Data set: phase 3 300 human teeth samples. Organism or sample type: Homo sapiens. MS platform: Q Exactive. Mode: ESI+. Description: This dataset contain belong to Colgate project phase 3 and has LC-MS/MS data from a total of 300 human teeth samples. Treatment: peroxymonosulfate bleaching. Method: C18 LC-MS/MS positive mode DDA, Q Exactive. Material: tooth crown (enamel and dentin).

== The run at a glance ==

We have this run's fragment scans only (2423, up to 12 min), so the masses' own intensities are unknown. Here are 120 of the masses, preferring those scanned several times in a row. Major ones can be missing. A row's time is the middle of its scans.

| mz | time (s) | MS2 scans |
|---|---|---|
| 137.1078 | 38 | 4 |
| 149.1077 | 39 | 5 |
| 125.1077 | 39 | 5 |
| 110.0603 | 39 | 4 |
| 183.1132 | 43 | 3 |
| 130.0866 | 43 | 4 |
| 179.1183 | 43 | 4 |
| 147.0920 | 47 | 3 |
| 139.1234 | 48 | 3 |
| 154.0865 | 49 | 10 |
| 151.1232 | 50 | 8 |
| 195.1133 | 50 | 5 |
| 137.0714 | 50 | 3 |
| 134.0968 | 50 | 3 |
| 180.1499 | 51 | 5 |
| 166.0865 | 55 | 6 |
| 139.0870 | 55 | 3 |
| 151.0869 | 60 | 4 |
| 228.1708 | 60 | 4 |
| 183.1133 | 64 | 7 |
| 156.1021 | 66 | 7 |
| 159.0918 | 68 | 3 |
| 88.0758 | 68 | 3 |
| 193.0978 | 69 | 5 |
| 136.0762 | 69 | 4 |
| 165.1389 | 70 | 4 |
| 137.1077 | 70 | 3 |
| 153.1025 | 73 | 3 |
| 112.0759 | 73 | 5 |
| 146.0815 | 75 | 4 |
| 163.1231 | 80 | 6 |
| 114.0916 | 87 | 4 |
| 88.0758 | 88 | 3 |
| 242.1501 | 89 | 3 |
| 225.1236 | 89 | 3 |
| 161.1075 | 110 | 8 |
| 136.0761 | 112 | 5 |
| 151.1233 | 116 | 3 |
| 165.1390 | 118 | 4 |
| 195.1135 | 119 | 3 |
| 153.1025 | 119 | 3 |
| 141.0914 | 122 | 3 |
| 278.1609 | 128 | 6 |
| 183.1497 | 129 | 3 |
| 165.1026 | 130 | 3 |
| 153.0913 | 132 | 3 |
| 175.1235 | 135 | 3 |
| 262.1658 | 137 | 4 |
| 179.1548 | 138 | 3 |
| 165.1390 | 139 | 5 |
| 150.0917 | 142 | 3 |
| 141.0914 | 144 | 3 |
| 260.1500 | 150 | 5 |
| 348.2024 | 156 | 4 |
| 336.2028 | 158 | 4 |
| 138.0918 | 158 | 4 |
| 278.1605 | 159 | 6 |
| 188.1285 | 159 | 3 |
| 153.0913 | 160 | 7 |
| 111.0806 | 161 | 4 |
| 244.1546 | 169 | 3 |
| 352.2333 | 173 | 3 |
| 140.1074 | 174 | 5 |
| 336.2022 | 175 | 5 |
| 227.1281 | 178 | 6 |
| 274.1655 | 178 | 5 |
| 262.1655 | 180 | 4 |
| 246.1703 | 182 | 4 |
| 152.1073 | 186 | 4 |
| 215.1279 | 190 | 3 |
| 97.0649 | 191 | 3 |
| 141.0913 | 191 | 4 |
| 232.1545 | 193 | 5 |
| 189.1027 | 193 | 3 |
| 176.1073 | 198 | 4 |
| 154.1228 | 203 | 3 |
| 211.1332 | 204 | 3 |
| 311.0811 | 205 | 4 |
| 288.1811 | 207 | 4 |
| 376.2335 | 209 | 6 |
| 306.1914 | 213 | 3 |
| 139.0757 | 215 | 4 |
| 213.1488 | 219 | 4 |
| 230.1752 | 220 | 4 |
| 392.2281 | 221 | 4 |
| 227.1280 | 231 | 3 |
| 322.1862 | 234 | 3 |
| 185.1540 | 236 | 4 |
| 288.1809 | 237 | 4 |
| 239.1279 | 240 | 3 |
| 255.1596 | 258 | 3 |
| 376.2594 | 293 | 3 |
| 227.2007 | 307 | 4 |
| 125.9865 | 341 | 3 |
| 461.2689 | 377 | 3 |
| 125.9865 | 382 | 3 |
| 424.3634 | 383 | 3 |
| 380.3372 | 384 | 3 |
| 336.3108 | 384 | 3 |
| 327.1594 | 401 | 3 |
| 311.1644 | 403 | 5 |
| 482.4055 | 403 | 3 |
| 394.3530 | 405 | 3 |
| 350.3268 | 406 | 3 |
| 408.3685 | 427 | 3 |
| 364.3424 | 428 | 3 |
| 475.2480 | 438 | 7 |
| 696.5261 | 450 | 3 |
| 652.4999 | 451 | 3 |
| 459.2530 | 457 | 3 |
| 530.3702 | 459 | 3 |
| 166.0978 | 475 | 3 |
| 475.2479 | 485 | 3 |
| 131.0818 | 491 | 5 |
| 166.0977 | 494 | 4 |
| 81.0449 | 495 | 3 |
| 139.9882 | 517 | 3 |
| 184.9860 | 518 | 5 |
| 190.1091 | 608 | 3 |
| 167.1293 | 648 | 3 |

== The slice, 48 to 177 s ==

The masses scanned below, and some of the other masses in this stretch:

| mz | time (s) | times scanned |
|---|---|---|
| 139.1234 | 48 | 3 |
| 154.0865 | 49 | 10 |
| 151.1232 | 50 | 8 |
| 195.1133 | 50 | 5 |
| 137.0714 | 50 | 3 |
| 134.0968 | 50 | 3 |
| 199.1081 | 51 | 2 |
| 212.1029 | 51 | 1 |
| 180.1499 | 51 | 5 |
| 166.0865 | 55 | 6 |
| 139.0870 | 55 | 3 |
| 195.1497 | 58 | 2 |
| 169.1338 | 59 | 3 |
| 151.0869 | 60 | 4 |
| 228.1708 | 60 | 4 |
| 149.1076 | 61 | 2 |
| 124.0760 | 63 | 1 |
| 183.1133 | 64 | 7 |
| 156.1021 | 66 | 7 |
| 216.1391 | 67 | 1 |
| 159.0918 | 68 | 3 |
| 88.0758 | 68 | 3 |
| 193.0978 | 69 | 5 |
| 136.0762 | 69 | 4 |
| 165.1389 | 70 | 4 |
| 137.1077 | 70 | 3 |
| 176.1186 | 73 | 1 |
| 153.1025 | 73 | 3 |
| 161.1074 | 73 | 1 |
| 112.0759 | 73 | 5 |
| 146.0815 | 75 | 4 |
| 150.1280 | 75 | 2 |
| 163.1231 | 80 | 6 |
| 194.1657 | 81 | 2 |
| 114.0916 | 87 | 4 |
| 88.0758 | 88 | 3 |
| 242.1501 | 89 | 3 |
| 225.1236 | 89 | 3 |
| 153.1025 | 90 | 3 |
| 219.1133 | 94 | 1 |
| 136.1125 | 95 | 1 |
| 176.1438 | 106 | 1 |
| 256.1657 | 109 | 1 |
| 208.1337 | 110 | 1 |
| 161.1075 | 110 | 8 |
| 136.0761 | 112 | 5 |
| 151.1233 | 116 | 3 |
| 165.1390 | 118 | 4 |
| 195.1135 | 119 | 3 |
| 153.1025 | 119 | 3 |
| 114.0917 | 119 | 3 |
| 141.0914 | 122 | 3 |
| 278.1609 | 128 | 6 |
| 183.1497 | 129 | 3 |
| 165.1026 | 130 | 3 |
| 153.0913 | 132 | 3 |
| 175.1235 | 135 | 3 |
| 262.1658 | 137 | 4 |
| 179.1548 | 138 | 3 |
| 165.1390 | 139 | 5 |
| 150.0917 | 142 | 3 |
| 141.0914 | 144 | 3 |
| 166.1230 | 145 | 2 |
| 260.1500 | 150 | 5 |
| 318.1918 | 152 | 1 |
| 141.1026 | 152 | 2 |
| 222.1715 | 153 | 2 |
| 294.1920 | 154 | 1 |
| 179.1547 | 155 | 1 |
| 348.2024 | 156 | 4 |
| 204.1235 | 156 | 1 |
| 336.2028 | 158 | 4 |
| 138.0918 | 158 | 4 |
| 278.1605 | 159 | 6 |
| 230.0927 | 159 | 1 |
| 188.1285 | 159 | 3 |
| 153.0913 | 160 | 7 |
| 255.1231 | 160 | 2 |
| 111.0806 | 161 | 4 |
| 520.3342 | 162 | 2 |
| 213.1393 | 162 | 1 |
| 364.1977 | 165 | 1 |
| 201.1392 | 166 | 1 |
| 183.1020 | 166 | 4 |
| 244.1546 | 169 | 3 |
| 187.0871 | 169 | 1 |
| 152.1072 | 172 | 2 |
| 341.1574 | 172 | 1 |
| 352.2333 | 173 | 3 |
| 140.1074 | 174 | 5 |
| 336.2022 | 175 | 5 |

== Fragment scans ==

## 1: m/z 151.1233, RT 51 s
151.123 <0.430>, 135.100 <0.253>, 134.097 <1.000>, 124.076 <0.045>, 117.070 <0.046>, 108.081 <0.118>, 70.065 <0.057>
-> The ion is C9H15N2+.
Fragment ions:
- 151.123: precursor
- 134.097: C9H12N+ loss of NH3
- 108.081: C7H10N+ loss of C2H5N
- 70.065: C4H8N+ loss of C5H7N

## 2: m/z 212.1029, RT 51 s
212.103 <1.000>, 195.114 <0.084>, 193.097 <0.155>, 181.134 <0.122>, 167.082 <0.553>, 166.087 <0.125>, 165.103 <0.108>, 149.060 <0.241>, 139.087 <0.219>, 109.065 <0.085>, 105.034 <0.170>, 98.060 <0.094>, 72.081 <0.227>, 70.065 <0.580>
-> Ion C9H14N3O3+, likely [M+H]+ of C9H13N3O3; structure open.
Fragment ions:
- 212.103: precursor
- 167.082: C8H11N2O2+ loss of CH3NO
- 139.087: C7H11N2O+ loss of C2H3NO2
- 109.065: C7H9O+ loss of C2H5N3O2
- 105.034: C7H5O+ loss of C2H9N3O2
- 98.060: C5H8NO+ loss of C4H6N2O2
- 72.081: C4H10N+ loss of C5H4N2O3
- 70.065: C4H8N+ loss of C5H6N2O3

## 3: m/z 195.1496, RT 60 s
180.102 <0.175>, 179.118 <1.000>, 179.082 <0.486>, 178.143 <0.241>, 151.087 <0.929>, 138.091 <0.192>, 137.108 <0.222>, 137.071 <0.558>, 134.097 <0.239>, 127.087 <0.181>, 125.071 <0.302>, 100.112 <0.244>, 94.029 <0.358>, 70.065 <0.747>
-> Tentative composition C11H19N2O+.
Fragment ions:
- 179.118: C10H15N2O+ loss of CH4
- 151.087: C8H11N2O+ loss of C3H8
- 138.091: C8H12NO+ loss of C3H7N
- 137.108: C8H13N2+ loss of C3H6O
- 137.071: C7H9N2O+ loss of C4H10
- 134.097: C9H12N+ loss of C2H7NO
- 127.087: C6H11N2O+ loss of C5H8
- 125.071: C6H9N2O+ loss of C5H10
- 100.112: C6H14N+ loss of C5H5NO
- 94.029: C5H4NO+ loss of C6H15N
- 70.065: C4H8N+ loss of C7H11NO

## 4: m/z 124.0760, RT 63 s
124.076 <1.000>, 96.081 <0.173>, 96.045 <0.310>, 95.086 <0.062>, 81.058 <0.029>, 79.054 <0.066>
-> The ion is C7H10NO+.
Fragment ions:
- 124.076: precursor
- 96.081: C6H10N+ loss of CO
- 96.045: C5H6NO+ loss of C2H4
- 79.054: C6H7+ loss of CH3NO
Possible structures (probability):
- 1-Ethyl-1H-pyrrole-2-carbaldehyde, CCn1cccc1C=O as [M+H]+ (0.19)
- 1-methyl-3,4-dihydro-2H-pyridine-5-carboxylic acid, CN1C=C(C(=O)O)CCC1 as [M+H-H2O]+ (0.04)
- none of these (0.77)

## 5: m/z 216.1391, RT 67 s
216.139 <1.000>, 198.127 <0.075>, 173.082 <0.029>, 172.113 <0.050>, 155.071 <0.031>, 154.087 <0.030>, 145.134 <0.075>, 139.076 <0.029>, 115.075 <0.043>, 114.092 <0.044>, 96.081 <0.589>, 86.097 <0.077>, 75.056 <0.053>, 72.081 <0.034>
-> The ion is C14H18NO+.
Fragment ions:
- 216.139: precursor
- 172.113: C12H14N+ loss of C2H4O
- 114.092: C6H12NO+ loss of C8H6
- 96.081: C6H10N+ loss of C8H8O
- 86.097: C5H12N+ loss of C9H6O
- 72.081: C4H10N+ loss of C10H8O

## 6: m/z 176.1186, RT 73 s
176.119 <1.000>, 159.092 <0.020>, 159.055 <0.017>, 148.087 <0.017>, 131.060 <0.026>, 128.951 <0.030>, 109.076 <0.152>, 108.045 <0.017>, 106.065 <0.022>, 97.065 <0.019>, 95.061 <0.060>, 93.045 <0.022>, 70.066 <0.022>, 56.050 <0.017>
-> The ion is C10H14N3+.
Fragment ions:
- 176.119: precursor
- 159.092: C10H11N2+ loss of NH3
- 148.087: C8H10N3+ loss of C2H4
- 131.060: C8H7N2+ loss of C2H7N
- 109.076: C6H9N2+ loss of C4H5N
- 106.065: C7H8N+ loss of C3H6N2
- 95.061: C5H7N2+ loss of C5H7N
- 93.045: C5H5N2+ loss of C5H9N
- 70.066: C4H8N+ loss of C6H6N2
- 56.050: C3H6N+ loss of C7H8N2

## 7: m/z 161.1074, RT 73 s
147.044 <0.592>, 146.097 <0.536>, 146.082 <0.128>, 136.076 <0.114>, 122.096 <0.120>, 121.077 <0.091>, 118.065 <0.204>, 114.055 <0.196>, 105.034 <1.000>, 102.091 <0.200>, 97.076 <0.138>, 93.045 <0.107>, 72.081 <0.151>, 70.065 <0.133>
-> Tentative composition C10H13N2+. A better scan would help confirm this. Some main peaks are unassigned, so the spectrum may be mixed.

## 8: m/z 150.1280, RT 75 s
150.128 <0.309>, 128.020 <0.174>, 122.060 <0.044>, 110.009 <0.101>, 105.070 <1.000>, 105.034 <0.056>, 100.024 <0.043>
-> The ion is C10H16N+.
Fragment ions:
- 150.128: precursor
- 105.070: C8H9+ loss of C2H7N

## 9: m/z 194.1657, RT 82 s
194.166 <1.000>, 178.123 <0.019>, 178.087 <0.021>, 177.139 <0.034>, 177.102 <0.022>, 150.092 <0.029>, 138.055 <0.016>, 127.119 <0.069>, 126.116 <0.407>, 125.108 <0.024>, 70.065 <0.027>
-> The ion is C11H20N3+. This ion alone may not settle the call.
Fragment ions:
- 194.166: precursor
- 177.139: C11H17N2+ loss of NH3
- 125.108: C7H13N2+ loss of C4H7N
- 70.065: C4H8N+ loss of C7H12N2

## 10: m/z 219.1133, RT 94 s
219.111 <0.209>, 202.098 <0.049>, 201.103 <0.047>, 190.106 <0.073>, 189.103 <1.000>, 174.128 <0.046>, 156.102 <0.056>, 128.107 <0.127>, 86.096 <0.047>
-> Ion C12H15N2O2+, likely [M+H]+ of C12H14N2O2; structure open.
Fragment ions:
- 219.111: precursor
- 201.103: C12H13N2O+ loss of H2O
- 189.103: C11H13N2O+ loss of CH2O

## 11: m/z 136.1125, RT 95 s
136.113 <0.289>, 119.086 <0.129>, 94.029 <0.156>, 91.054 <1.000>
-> The ion is C9H14N+.
Fragment ions:
- 136.113: precursor
- 119.086: C9H11+ loss of NH3
- 91.054: C7H7+ loss of C2H7N

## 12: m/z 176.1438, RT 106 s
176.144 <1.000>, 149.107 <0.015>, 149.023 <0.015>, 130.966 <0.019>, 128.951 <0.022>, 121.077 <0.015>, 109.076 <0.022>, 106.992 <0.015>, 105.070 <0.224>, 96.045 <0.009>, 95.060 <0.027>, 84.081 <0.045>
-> The ion is C12H18N+.
Fragment ions:
- 176.144: precursor
- 105.070: C8H9+ loss of C4H9N
- 84.081: C5H10N+ loss of C7H8

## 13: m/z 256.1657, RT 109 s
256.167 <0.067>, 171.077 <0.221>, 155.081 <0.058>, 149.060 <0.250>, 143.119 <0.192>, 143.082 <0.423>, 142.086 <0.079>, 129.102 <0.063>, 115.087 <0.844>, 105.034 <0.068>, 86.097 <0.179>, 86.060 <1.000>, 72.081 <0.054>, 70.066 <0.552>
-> Tentative composition C12H22N3O3+.
Fragment ions:
- 256.167: precursor
- 171.077: C7H11N2O3+ loss of C5H11N
- 155.081: C7H11N2O2+ loss of C5H11NO
- 149.060: C9H9O2+
- 143.119: C7H15N2O+ loss of C5H7NO2
- 143.082: C6H11N2O2+ loss of C6H11NO
- 142.086: C7H12NO2+ loss of C5H10N2O
- 129.102: C6H13N2O+ loss of C6H9NO2
- 115.087: C5H11N2O+ loss of C7H11NO2
- 105.034: C7H5O+
- 86.097: C5H12N+ loss of C7H10N2O3
- 86.060: C4H8NO+ loss of C8H14N2O2
- 72.081: C4H10N+ loss of C8H12N2O3
- 70.066: C4H8N+ loss of C8H14N2O3

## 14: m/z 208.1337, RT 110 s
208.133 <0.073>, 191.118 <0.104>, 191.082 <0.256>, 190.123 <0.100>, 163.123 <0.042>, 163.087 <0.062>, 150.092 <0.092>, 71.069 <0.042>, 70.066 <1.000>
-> The ion is C12H18NO2+.
Fragment ions:
- 208.133: precursor
- 190.123: C12H16NO+ loss of H2O
- 150.092: C9H12NO+ loss of C3H6O
- 70.066: C4H8N+ loss of C8H10O2

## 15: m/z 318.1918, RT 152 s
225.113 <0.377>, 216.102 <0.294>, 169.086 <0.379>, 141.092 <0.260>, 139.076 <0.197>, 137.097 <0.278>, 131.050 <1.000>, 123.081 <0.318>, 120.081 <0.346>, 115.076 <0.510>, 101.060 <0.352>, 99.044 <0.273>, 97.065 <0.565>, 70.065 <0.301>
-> The ion is C15H28NO6+. A better scan would help confirm this.
Fragment ions:
- 225.113: C12H17O4+
- 216.102: C13H14NO2+
- 169.086: C9H13O3+ loss of C6H15NO3
- 141.092: C8H13O2+ loss of C7H15NO4
- 139.076: C8H11O2+ loss of C7H17NO4
- 137.097: C9H13O+ loss of C6H15NO5
- 131.050: C9H7O+
- 123.081: C8H11O+ loss of C7H17NO5
- 115.076: C6H11O2+
- 101.060: C5H9O2+
- 99.044: C5H7O2+
- 97.065: C6H9O+

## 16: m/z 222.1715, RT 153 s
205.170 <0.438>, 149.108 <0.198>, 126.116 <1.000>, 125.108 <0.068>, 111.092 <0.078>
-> Fragments with one fitting formula: 149.108 C9H13N2+, 125.108 C7H13N2+, 111.092 C6H11N2+.

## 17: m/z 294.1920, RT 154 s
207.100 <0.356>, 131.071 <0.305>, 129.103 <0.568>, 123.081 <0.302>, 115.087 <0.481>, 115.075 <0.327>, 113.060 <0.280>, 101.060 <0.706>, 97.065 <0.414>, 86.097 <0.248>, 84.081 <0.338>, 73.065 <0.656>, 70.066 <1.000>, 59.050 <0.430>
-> Tentative composition C13H28NO6+. A better scan would help confirm this.
Fragment ions:
- 131.071: C6H11O3+ loss of C7H17NO3
- 123.081: C8H11O+
- 115.075: C6H11O2+ loss of C7H17NO4
- 113.060: C6H9O2+
- 101.060: C5H9O2+ loss of C8H19NO4
- 97.065: C6H9O+
- 73.065: C4H9O+
- 59.050: C3H7O+

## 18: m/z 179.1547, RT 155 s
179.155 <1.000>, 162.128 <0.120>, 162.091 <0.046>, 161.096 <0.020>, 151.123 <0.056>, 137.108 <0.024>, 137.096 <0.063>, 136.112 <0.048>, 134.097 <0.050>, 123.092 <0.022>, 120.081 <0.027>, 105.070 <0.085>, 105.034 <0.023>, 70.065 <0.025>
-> Ion C11H19N2+, likely [M+H]+ of C11H18N2; structure open.
Fragment ions:
- 179.155: precursor
- 162.128: C11H16N+ loss of NH3
- 151.123: C9H15N2+ loss of C2H4
- 137.108: C8H13N2+ loss of C3H6
- 136.112: C9H14N+ loss of C2H5N
- 134.097: C9H12N+ loss of C2H7N
- 123.092: C7H11N2+ loss of C4H8
- 120.081: C8H10N+ loss of C3H9N
- 105.070: C8H9+ loss of C3H10N2
- 70.065: C4H8N+ loss of C7H11N

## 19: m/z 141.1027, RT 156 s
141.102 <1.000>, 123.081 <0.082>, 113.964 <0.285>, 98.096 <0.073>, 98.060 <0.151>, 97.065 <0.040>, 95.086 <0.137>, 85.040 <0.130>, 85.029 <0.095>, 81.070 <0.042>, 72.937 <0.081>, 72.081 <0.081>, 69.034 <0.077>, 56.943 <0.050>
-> Ion C7H13N2O+, likely [M+H]+ of C7H12N2O; structure open.

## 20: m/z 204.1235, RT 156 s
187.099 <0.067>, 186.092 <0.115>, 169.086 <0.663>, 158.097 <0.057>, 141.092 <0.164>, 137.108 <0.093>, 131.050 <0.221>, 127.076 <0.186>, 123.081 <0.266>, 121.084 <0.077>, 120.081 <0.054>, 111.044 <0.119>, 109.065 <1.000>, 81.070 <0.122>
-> Losses from the precursor: H2O + NH3 to 169.086. Candidate ion formulas, none certain: C9H18NO4+ 0.63. If C9H18NO4+: assigned product ions: 169.086 C9H13O3+, 141.092 C8H13O2+, 127.076 C7H11O2+, 123.081 C8H11O+, 120.081 C8H10N+, 111.044 C6H7O2+, 109.065 C7H9O+, 81.070 C6H9+.

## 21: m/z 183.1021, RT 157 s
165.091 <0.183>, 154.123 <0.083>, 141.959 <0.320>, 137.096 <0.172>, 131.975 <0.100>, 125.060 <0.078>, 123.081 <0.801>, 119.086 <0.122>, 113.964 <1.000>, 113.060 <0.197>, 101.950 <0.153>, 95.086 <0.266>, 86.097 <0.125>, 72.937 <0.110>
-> Losses from the precursor: H2O to 165.091, CH2O2 to 137.096, C2H4O2 to 123.081, CH2O2 + H2O to 119.086. Fragments with one fitting formula: 137.096 C9H13O+, 125.060 C7H9O2+, 123.081 C8H11O+, 119.086 C9H11+, 113.060 C6H9O2+, 95.086 C7H11+.

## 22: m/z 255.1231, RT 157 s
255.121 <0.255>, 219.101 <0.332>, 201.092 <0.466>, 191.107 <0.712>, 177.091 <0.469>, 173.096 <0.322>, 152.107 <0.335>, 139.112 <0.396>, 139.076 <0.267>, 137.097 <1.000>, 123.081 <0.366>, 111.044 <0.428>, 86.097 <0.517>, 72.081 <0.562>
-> Losses from the precursor: 2 H2O to 219.101, 3 H2O to 201.092, CH2O2 + H2O to 191.107, C5H8O4 to 123.081. Fragments with one fitting formula: 139.112 C9H15O+, 137.097 C9H13O+, 123.081 C8H11O+, 111.044 C6H7O2+, 86.097 C5H12N+, 72.081 C4H10N+. Possible markers: 86.097 (leucine or isoleucine immonium).

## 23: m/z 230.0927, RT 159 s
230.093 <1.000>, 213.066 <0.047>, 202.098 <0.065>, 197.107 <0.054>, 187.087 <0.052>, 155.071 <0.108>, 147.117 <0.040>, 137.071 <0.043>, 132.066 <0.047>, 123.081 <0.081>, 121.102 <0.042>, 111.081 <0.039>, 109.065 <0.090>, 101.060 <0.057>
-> Losses from the precursor: NH3 to 213.066, CO to 202.098, HNCO to 187.087. Fragments with one fitting formula: 155.071 C8H11O3+, 137.071 C7H9N2O+, 123.081 C8H11O+, 121.102 C9H13+, 111.081 C7H11O+, 109.065 C7H9O+, 101.060 C5H9O2+.

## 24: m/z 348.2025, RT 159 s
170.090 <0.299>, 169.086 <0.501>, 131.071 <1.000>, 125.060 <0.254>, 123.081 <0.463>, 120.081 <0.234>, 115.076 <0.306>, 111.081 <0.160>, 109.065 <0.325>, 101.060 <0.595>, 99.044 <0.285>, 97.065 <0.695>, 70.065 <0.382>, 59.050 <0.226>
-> Tentative composition C16H30NO7+.
Fragment ions:
- 169.086: C9H13O3+ loss of C7H17NO4
- 131.071: C6H11O3+
- 125.060: C7H9O2+
- 123.081: C8H11O+
- 115.076: C6H11O2+
- 111.081: C7H11O+
- 109.065: C7H9O+
- 101.060: C5H9O2+
- 99.044: C5H7O2+
- 97.065: C6H9O+
- 59.050: C3H7O+

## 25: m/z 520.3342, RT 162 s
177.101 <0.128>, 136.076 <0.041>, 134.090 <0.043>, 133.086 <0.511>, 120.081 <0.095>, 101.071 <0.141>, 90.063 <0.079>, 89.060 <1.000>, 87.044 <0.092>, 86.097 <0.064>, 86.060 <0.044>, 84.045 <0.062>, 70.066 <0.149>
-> Tentative composition C22H50NO12+. Class: Organooxygen compounds.
Fragment ions:
- 133.086: C6H13O3+
- 89.060: C4H9O2+
- 87.044: C4H7O2+

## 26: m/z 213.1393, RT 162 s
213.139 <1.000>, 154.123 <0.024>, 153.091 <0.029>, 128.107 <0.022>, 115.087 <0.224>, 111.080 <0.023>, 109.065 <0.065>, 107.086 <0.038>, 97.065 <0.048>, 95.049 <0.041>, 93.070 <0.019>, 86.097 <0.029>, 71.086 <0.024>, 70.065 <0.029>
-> The ion is C14H17N2+. A better scan would help confirm this.

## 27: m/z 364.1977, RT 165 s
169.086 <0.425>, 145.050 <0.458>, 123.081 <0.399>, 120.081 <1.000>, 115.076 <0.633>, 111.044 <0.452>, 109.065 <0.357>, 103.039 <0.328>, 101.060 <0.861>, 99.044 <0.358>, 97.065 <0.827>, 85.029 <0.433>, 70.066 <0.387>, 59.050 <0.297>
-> Tentative composition C16H30NO8+. A better scan would help confirm this.
Fragment ions:
- 169.086: C9H13O3+ loss of C7H17NO5
- 145.050: C6H9O4+
- 123.081: C8H11O+
- 115.076: C6H11O2+
- 111.044: C6H7O2+
- 109.065: C7H9O+
- 103.039: C4H7O3+
- 101.060: C5H9O2+
- 99.044: C5H7O2+
- 97.065: C6H9O+
- 85.029: C4H5O2+
- 59.050: C3H7O+

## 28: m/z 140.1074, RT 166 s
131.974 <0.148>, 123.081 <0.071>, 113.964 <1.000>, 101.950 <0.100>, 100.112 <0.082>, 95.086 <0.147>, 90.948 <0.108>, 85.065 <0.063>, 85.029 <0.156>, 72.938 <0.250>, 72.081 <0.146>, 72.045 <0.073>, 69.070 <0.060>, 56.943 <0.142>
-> Tentative composition C8H14NO+. Some main peaks are unassigned, so the spectrum may be mixed.

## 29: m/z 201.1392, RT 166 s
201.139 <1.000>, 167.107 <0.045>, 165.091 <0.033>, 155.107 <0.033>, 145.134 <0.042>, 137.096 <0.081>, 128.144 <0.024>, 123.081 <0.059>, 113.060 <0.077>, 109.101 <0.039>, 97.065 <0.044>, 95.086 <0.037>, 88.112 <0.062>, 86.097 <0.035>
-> The ion is C13H17N2+. A better scan would help confirm this.

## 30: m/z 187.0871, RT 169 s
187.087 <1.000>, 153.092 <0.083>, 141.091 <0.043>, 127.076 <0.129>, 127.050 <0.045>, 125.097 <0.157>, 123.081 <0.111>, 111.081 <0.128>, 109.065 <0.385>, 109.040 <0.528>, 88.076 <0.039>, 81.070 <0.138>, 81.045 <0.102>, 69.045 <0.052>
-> Ion C11H11N2O+, likely [M+H]+ of C11H10N2O; structure open.
Fragment ions:
- 187.087: precursor
- 109.065: C7H9O+ loss of C4H2N2
- 109.040: C5H5N2O+ loss of C6H6
- 81.045: C4H5N2+ loss of C7H6O
- 69.045: C3H5N2+ loss of C8H6O

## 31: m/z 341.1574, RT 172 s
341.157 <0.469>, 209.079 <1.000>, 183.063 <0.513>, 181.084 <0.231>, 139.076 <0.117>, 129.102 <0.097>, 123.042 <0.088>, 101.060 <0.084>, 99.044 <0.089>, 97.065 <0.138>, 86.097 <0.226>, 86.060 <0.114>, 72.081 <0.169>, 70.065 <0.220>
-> Fragments with one fitting formula: 129.102 C6H13N2O+, 101.060 C5H9O2+, 99.044 C5H7O2+, 97.065 C6H9O+, 86.097 C5H12N+, 86.060 C4H8NO+, 72.081 C4H10N+, 70.065 C4H8N+. Possible markers: 86.097 (leucine or isoleucine immonium), 70.065 (proline immonium). Candidate ion formulas, none certain: C13H21N6O5+ 0.36.

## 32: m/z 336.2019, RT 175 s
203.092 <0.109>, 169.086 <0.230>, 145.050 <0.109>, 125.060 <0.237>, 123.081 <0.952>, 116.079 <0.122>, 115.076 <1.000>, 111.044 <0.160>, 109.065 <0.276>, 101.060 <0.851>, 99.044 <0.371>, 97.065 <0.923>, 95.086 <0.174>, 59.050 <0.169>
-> Ion C15H30NO7+, likely [M+NH4]+ of C15H26O7; structure open.
Fragment ions:
- 203.092: C9H15O5+ loss of C6H15NO2
- 169.086: C9H13O3+
- 145.050: C6H9O4+ loss of C9H21NO3
- 125.060: C7H9O2+
- 123.081: C8H11O+
- 115.076: C6H11O2+
- 111.044: C6H7O2+
- 109.065: C7H9O+
- 101.060: C5H9O2+
- 99.044: C5H7O2+
- 97.065: C6H9O+
- 95.086: C7H11+
- 59.050: C3H7O+

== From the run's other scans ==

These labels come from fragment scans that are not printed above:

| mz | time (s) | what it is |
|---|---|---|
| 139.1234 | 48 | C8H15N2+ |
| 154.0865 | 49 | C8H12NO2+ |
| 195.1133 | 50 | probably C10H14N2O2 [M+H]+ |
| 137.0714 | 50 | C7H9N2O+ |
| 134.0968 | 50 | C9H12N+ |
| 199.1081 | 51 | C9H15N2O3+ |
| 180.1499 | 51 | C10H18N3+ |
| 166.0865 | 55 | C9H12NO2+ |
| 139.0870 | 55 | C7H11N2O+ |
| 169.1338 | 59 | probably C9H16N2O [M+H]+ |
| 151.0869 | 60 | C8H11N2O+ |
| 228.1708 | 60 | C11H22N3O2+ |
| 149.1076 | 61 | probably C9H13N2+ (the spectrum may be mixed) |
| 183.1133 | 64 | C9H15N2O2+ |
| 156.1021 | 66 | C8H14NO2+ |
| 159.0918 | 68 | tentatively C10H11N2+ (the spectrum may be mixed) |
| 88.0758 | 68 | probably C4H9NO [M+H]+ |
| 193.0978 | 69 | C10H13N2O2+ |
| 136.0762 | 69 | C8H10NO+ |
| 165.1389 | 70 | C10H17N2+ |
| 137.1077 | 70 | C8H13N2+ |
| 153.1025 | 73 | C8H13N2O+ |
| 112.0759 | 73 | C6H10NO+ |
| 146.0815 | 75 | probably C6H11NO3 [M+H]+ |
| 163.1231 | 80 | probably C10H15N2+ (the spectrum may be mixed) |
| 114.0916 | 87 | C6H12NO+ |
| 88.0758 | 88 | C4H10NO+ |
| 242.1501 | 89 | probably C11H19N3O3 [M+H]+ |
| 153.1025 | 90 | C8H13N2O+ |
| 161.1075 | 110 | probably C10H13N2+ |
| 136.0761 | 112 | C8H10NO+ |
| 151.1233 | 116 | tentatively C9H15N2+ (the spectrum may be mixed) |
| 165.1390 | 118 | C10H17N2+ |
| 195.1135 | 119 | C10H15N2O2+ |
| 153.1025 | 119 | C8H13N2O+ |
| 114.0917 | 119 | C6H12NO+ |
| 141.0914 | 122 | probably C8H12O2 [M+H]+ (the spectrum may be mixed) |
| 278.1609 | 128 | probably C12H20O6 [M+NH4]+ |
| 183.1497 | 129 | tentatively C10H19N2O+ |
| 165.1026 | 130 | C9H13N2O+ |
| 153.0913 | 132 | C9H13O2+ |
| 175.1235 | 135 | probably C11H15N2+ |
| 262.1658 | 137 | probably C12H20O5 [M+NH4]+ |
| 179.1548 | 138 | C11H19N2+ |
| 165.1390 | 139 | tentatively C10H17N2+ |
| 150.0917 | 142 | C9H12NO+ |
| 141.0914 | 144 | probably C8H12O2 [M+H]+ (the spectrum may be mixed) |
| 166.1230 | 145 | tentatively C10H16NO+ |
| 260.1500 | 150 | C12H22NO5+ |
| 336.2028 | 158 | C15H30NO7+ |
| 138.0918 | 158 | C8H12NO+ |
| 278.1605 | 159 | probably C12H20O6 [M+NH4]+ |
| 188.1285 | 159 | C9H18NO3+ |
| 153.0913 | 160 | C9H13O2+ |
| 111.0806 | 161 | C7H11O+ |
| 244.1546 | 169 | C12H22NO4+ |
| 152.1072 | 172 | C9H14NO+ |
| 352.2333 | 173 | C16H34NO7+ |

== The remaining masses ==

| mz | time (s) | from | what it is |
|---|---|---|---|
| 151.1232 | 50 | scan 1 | C9H15N2+ |
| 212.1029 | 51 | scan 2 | probably C9H13N3O3 [M+H]+ |
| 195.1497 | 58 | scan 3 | tentatively C11H19N2O+ |
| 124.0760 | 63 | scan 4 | C7H10NO+ |
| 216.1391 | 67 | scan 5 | C14H18NO+ |
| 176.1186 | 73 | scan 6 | C10H14N3+ |
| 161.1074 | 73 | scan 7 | tentatively C10H13N2+ (the spectrum may be mixed) |
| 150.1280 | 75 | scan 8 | C10H16N+ |
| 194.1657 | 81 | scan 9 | probably C11H20N3+ |
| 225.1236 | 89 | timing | probably [M+H-NH3]+ of the molecule that gives 242.1501 (C11H19N3O3) |
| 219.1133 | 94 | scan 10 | probably C12H14N2O2 [M+H]+ |
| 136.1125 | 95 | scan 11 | C9H14N+ |
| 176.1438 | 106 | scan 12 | C12H18N+ |
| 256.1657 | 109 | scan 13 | tentatively C12H22N3O3+ |
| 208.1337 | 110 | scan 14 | C12H18NO2+ |
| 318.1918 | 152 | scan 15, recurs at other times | probably C15H28NO6+ (perhaps background, or a peak's tail) |
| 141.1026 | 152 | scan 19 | probably C7H12N2O [M+H]+ |
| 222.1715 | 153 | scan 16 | not assigned |
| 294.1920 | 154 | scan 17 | tentatively C13H28NO6+ |
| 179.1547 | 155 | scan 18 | probably C11H18N2 [M+H]+ |
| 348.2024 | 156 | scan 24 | tentatively C16H30NO7+ |
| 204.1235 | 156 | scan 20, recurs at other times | not assigned (perhaps background, or a peak's tail) |
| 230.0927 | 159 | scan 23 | not assigned |
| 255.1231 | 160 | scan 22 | not assigned |
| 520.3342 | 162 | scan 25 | tentatively C22H50NO12+ |
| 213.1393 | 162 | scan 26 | probably C14H17N2+ |
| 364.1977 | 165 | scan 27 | tentatively C16H30NO8+ |
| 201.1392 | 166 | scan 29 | probably C13H17N2+ |
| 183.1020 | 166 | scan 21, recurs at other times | not assigned (perhaps background, or a peak's tail) |
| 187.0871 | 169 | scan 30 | probably C11H10N2O [M+H]+ |
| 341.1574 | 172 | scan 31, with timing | probably [M+Na]+ of the molecule that gives 336.2022 (C15H26O7) |
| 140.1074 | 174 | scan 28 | tentatively C8H14NO+ (the spectrum may be mixed) |
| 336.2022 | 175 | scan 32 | probably C15H26O7 [M+NH4]+ |

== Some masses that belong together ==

- At 89 s, 2 masses probably come from one molecule, C11H19N3O3: 242.1501 [M+H]+ and 225.1236 [M+H-NH3]+.
- At 175 s, 2 masses probably come from one molecule, C15H26O7: 336.2022 [M+NH4]+ and 341.1574 [M+Na]+.